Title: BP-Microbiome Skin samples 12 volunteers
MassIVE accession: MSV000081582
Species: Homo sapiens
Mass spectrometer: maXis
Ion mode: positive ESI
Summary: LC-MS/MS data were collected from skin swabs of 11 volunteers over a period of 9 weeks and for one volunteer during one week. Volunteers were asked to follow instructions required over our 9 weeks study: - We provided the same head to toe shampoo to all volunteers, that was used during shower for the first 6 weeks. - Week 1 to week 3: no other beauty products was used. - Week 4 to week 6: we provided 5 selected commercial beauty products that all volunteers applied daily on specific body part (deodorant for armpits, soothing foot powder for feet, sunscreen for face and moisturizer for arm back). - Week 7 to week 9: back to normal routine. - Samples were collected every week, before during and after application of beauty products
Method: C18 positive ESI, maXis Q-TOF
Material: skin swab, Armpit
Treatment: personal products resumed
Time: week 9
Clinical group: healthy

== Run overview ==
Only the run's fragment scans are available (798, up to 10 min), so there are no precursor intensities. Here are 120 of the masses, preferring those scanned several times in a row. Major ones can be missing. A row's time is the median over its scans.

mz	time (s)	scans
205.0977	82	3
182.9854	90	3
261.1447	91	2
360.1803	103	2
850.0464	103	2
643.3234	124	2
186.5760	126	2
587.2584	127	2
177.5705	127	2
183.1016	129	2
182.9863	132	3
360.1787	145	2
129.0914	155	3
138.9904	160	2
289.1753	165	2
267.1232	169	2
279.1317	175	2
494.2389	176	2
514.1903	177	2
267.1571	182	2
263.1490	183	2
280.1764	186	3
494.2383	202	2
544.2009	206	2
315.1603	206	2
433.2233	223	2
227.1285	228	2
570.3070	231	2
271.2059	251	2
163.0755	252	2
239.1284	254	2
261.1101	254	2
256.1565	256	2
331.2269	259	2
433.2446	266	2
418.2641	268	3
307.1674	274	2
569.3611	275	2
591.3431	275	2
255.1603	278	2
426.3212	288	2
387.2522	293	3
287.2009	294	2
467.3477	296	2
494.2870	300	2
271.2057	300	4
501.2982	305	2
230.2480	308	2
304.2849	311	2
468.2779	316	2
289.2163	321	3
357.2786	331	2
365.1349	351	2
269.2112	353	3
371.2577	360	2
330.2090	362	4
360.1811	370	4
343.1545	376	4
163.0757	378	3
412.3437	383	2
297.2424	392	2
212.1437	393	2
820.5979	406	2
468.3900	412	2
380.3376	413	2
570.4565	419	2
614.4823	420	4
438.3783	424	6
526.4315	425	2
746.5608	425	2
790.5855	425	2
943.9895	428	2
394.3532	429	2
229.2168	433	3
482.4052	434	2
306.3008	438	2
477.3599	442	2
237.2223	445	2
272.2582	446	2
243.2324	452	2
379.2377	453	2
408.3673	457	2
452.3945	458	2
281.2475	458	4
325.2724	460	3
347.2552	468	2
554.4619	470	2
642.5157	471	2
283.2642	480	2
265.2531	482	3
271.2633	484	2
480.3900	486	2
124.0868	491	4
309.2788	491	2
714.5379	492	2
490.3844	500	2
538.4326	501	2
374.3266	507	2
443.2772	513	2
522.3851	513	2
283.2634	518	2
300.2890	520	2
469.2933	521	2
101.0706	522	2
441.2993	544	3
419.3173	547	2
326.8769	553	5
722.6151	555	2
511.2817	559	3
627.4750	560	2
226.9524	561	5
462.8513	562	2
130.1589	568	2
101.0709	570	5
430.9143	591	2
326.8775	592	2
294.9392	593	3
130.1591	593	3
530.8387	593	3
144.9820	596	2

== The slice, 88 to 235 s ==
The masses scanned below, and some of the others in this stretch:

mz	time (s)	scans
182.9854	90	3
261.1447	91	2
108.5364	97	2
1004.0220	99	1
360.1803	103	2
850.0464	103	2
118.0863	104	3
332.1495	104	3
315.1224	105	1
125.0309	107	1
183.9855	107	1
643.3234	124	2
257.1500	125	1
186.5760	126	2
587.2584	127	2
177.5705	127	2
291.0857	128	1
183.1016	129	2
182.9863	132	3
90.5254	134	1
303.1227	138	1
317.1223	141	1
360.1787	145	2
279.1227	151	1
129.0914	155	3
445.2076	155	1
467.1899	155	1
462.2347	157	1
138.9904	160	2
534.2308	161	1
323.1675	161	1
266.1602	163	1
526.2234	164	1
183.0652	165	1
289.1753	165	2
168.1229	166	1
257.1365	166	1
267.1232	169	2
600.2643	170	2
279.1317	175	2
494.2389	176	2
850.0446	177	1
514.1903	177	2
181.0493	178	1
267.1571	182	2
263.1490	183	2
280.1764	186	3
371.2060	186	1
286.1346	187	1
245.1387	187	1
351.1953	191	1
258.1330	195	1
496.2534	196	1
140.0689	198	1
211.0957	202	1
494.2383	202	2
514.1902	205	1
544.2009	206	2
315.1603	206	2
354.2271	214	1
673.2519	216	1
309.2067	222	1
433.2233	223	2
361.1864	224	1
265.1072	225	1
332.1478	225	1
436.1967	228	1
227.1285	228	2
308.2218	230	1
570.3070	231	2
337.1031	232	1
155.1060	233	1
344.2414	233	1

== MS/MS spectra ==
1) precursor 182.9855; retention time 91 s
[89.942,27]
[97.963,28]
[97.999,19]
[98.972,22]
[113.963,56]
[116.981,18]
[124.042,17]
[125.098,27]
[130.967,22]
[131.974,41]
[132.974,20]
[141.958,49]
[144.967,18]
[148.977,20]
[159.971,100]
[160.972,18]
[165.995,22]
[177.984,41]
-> Reads as inorganic or metal-containing ion. A better scan would help confirm this. (p = 0.78)

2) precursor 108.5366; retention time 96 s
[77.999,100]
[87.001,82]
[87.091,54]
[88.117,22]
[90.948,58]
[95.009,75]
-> Reads as inorganic or metal-containing ion. A better scan would help confirm this. (p = 0.70)

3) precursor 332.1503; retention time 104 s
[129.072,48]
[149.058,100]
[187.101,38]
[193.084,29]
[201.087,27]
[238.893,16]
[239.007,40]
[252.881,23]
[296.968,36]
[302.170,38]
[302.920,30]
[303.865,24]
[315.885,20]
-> Neutral losses: C8H13NO5 to 129.072. Composition C18H22NO5+; not identified further. A better scan would help confirm this. Some main peaks are unassigned, so the spectrum may be mixed.

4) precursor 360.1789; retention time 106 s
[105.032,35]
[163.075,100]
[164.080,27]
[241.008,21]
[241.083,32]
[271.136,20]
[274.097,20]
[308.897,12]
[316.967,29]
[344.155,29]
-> Best ion formula, uncertain: C20H26NO5+. A better scan would help confirm this. (p = 0.70)

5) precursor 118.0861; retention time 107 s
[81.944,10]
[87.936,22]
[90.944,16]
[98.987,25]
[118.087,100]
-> Best ion formula, uncertain: C5H12NO2+.

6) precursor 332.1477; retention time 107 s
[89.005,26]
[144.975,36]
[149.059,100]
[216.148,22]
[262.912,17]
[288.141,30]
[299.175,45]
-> Composition C18H22NO5+; not identified further. A better scan would help confirm this. Some main peaks are unassigned, so the spectrum may be mixed.

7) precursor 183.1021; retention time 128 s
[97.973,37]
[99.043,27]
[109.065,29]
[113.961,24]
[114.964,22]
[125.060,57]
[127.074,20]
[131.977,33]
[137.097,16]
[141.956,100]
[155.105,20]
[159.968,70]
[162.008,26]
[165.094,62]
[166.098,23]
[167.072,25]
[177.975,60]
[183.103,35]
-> Neutral losses: CH2O2 to 137.097. Assigned ions: 127.074 C7H11O2+, 125.060 C7H9O2+, 109.065 C7H9O+, 99.043 C5H7O2+. Best ion formula, uncertain: C10H15O3+. Some main peaks are unassigned, so the spectrum may be mixed.

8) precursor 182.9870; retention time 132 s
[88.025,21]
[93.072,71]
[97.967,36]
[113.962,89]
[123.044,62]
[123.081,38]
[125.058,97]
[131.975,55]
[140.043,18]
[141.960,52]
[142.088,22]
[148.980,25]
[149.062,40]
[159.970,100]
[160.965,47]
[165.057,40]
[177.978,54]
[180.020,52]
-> Reads as inorganic or metal-containing ion. A better scan would help confirm this. (p = 0.76)

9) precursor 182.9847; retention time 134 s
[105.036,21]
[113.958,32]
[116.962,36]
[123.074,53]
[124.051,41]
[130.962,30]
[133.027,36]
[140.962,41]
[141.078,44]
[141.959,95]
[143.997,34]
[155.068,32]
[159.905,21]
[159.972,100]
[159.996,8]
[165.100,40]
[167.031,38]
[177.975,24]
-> Reads as inorganic or metal-containing ion. A better scan would help confirm this. (p = 0.78)

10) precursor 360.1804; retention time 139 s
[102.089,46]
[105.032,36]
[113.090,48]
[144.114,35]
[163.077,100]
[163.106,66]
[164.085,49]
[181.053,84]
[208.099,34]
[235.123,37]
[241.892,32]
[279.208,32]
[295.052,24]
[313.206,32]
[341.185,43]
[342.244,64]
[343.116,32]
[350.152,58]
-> Best ion formula, uncertain: C20H26NO5+. A better scan would help confirm this.

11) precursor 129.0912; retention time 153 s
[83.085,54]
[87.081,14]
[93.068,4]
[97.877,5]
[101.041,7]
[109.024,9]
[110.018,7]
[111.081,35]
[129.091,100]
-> Neutral losses: H2O to 111.081, C2H2O to 87.081, CH2O2 to 83.085. Likely formula C7H12O2 ([M+H]+, ion C7H13O2+). (p = 0.82).
Candidates for C7H12O2 [M+H]+, with the chance of each: 5-propyloxolan-2-one, CCCC1CCC(=O)O1 (0.26); CC1CCC(=O)OC1C (0.06); 2-methylhexano-6-lactone, CC1CCCCOC1=O (0.04); 3-ethyl-4,4-dimethyloxetan-2-one, CCC1C(=O)OC1(C)C (0.04); not listed (0.60)

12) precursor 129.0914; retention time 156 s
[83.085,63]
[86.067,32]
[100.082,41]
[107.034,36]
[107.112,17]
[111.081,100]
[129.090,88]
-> Neutral losses: H2O to 111.081, CH2O2 to 83.085. Likely formula C7H12O2 ([M+H]+, ion C7H13O2+). (p = 0.82).
Candidates for C7H12O2 [M+H]+, with the chance of each: 2-hydroxy-3,3-dimethylcyclopentan-1-one, CC1(C)CCC(=O)C1O (0.16); 5-propyloxolan-2-one, CCCC1CCC(=O)O1 (0.12); CC1CCC(=O)OC1C (0.07); not listed (0.65)

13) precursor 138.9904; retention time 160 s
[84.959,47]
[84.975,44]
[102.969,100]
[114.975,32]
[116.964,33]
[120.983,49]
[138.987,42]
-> Likely calcium adduct ion: CaCH7O5+. (p = 0.79)

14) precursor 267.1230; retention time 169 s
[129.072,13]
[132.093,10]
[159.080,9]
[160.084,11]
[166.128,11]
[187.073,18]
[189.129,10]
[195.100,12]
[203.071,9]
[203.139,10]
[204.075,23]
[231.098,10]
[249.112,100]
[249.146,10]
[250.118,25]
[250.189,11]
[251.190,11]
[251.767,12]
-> Neutral losses: H2O to 249.112. Fragments: 249.112 C14H17O4+, 195.100 C11H15O3+. Composition C14H19O5+; not identified further. May be an in-source fragment.

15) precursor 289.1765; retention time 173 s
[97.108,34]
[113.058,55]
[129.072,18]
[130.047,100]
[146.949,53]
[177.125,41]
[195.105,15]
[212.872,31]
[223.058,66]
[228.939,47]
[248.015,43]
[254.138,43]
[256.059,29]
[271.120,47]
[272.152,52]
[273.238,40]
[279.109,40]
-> Neutral losses: H2O + NH3 to 254.138. Composition C13H25N2O5+; not identified further. A better scan would help confirm this. Some main peaks are unassigned, so the spectrum may be mixed.

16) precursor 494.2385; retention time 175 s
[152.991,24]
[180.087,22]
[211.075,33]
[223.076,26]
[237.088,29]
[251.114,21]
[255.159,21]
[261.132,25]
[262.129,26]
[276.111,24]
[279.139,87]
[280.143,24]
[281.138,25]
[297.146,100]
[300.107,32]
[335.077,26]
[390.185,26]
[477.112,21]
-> Fragment formulas: 300.107 C13H18NO7+, 297.146 C19H21O3+, 262.129 C11H20NO6+, 211.075 C14H11O2+. Best ion formula, uncertain: C25H36NO9+. (p = 0.59)

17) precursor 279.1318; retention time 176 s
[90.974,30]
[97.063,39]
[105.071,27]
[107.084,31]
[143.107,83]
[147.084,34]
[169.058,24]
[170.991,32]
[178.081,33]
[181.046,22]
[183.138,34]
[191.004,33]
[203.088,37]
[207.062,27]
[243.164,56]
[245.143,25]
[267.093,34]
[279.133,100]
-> Composition C12H20N2NaO4+; not identified further. A better scan would help confirm this.

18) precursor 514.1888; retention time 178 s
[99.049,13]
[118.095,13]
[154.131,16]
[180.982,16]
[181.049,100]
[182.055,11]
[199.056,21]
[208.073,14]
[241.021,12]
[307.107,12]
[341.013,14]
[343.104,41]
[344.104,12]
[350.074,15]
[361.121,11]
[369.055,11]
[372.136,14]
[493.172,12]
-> Best ion formula, uncertain: C23H32NO12+. A better scan would help confirm this. (p = 0.81)

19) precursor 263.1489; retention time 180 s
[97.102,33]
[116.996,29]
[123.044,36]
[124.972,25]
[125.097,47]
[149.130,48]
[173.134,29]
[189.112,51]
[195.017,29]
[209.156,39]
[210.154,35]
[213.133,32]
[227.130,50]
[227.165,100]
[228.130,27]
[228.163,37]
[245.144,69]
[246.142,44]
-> Composition C12H23O6+; not identified further. A better scan would help confirm this. Some main peaks are unassigned, so the spectrum may be mixed.

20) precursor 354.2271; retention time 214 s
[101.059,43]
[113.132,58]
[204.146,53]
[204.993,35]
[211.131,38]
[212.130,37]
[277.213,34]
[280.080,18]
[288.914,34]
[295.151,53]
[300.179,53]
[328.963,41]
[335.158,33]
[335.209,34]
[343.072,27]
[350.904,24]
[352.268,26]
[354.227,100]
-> Neutral losses: C3H9N to 295.151. Small ions: 113.132 C8H17+. No formula scored well. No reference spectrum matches.

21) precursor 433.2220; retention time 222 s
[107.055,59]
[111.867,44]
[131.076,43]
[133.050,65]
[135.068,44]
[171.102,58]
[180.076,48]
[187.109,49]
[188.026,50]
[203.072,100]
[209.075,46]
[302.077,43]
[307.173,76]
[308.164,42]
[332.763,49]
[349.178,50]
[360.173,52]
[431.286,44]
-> Best ion formula, uncertain: C24H33O7+. A better scan would help confirm this. Some main peaks are unassigned, so the spectrum may be mixed.

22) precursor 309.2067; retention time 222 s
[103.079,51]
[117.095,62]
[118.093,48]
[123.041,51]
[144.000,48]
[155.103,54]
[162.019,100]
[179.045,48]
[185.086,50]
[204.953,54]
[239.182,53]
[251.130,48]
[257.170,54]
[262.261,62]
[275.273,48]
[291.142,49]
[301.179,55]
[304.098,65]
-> Best ion formula, uncertain: C16H30NaO4+. This ion alone may not settle the call. Some main peaks are unassigned, so the spectrum may be mixed.

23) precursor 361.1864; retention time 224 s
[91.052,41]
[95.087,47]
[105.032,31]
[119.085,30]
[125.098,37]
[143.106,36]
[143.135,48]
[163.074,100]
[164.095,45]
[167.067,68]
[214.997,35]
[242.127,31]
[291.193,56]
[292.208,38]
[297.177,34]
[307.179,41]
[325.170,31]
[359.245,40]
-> Small ions: 95.087 C7H11+. No formula scored well. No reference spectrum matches.

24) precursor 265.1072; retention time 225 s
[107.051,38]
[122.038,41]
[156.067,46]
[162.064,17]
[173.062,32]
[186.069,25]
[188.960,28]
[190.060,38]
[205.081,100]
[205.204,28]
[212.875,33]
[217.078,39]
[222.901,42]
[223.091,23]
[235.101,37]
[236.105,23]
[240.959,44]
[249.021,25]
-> Best ion formula, uncertain: C14H17O5+. A better scan would help confirm this. Some main peaks are unassigned, so the spectrum may be mixed.

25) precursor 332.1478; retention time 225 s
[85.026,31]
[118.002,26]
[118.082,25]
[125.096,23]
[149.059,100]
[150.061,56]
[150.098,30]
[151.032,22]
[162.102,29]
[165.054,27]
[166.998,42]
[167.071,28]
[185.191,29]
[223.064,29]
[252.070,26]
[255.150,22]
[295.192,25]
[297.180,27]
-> Best ion formula, uncertain: C18H22NO5+. A better scan would help confirm this. Some main peaks are unassigned, so the spectrum may be mixed.

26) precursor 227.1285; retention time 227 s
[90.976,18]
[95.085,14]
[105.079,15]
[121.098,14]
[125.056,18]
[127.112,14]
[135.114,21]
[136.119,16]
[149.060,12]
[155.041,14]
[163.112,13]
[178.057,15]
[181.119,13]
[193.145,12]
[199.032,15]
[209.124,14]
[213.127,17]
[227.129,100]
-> Neutral losses: CH2O2 + H2O to 163.112, C5H8O4 to 95.085. Composition C12H19O4+; not identified further. A better scan would help confirm this. Some main peaks are unassigned, so the spectrum may be mixed.

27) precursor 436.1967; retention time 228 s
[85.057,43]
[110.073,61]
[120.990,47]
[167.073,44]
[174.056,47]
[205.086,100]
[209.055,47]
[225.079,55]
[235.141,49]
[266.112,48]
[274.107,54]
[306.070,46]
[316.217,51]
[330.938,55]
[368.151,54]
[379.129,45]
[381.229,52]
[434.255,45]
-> Peaks explained: 368.151 C21H22NO5+, 274.107 C15H16NO4+, 205.086 C12H13O3+, 174.056 C10H8NO2+. Best ion formula, uncertain: C22H30NO8+. (p = 0.66)

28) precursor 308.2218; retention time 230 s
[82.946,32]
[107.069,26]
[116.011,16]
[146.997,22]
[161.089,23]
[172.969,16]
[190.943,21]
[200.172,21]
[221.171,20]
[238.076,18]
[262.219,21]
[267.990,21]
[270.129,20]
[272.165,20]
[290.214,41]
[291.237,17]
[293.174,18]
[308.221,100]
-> Best ion formula, uncertain: C18H30NO3+. A better scan would help confirm this. Some main peaks are unassigned, so the spectrum may be mixed.

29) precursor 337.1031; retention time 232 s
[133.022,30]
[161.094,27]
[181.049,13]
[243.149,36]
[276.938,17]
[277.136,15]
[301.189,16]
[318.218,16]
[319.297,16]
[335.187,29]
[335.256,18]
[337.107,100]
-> Best ion formula, uncertain: C18H18NaO5+. This ion alone may not settle the call.

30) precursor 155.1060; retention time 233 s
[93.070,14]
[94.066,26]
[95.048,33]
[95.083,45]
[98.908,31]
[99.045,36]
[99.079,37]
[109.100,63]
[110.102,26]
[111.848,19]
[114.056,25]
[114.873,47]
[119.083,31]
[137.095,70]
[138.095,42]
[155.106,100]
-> Neutral losses: H2O to 137.095, CH2O2 to 109.100. Assigned ions: 137.095 C9H13O+, 109.100 C8H13+, 99.079 C6H11O+, 99.045 C5H7O2+. Likely formula C9H14O2 ([M+H]+, ion C9H15O2+).

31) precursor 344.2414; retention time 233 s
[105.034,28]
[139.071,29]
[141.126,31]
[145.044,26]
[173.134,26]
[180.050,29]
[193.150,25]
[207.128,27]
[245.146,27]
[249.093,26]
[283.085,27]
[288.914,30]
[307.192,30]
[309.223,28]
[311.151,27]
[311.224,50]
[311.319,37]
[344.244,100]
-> Best ion formula, uncertain: C18H34NO5+. A better scan would help confirm this. Some main peaks are unassigned, so the spectrum may be mixed.

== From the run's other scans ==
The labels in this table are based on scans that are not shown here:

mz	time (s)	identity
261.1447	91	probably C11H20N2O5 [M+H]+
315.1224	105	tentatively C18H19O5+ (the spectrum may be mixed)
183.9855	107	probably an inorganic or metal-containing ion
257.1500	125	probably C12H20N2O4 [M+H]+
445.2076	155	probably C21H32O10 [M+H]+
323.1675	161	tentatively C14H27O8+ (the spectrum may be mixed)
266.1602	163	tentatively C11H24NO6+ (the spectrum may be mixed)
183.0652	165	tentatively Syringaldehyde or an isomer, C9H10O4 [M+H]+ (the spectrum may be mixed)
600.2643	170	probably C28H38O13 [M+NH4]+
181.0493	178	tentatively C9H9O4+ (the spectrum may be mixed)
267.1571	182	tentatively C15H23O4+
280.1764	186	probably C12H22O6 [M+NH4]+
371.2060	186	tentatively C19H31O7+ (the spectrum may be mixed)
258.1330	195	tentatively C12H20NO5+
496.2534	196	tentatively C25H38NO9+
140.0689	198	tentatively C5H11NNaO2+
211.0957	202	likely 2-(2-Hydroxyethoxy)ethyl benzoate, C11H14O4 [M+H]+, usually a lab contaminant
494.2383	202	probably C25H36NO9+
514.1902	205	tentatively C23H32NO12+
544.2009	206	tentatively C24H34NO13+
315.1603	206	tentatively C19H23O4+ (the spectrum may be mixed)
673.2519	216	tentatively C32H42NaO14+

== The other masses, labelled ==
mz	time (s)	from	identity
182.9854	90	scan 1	probably an inorganic or metal-containing ion
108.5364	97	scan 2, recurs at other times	probably an inorganic or metal-containing ion (perhaps background, or a peak's tail)
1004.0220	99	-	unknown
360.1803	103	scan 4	tentatively C20H26NO5+
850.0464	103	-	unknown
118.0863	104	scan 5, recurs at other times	tentatively C5H12NO2+ (perhaps background, or a peak's tail)
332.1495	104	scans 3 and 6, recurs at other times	probably C18H22NO5+ (the spectrum may be mixed) (perhaps background, or a peak's tail)
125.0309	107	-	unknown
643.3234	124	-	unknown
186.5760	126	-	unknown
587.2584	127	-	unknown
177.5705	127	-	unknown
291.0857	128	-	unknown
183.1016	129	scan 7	tentatively C10H15O3+ (the spectrum may be mixed)
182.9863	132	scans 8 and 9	probably an inorganic or metal-containing ion
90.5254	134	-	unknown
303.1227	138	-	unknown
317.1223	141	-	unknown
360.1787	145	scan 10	tentatively C20H26NO5+
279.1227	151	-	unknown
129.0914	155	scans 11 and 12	probably C7H12O2 [M+H]+
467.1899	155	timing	probably [M+Na]+ of the molecule that gives 445.2076 (C21H32O10)
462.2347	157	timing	probably [M+NH4]+ of the molecule that gives 445.2076 (C21H32O10)
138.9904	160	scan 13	probably a calcium adduct ion
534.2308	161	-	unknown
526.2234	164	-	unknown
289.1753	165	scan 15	probably C13H25N2O5+ (the spectrum may be mixed)
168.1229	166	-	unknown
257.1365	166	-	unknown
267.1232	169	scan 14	probably C14H19O5+
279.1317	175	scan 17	probably C12H20N2NaO4+
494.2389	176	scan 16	tentatively C25H36NO9+
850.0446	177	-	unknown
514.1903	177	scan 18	tentatively C23H32NO12+
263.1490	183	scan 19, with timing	probably [M+H]+ of the molecule that gives 280.1764 (C12H22O6)
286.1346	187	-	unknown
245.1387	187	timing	probably [M+H-H2O]+ of the molecule that gives 280.1764 (C12H22O6)
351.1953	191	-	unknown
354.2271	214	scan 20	unknown
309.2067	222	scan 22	tentatively C16H30NaO4+ (the spectrum may be mixed)
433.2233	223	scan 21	tentatively C24H33O7+ (the spectrum may be mixed)
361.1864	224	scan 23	unknown
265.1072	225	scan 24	tentatively C14H17O5+ (the spectrum may be mixed)
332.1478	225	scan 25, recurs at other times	tentatively C18H22NO5+ (the spectrum may be mixed) (perhaps background, or a peak's tail)
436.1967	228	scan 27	tentatively C22H30NO8+
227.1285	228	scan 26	probably C12H19O4+ (the spectrum may be mixed)
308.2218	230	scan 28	tentatively C18H30NO3+ (the spectrum may be mixed)
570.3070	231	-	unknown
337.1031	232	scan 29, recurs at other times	tentatively C18H18NaO5+ (perhaps background, or a peak's tail)
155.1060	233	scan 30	probably C9H14O2 [M+H]+
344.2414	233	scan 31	tentatively C18H34NO5+ (the spectrum may be mixed)

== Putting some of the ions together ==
- At 155 s, 3 masses probably come from one molecule, C21H32O10: 445.2076 [M+H]+, 467.1899 [M+Na]+ and 462.2347 [M+NH4]+.
- At 186 s, 3 masses probably come from one molecule, C12H22O6: 280.1764 [M+NH4]+, 263.1490 [M+H]+ and 245.1387 [M+H-H2O]+.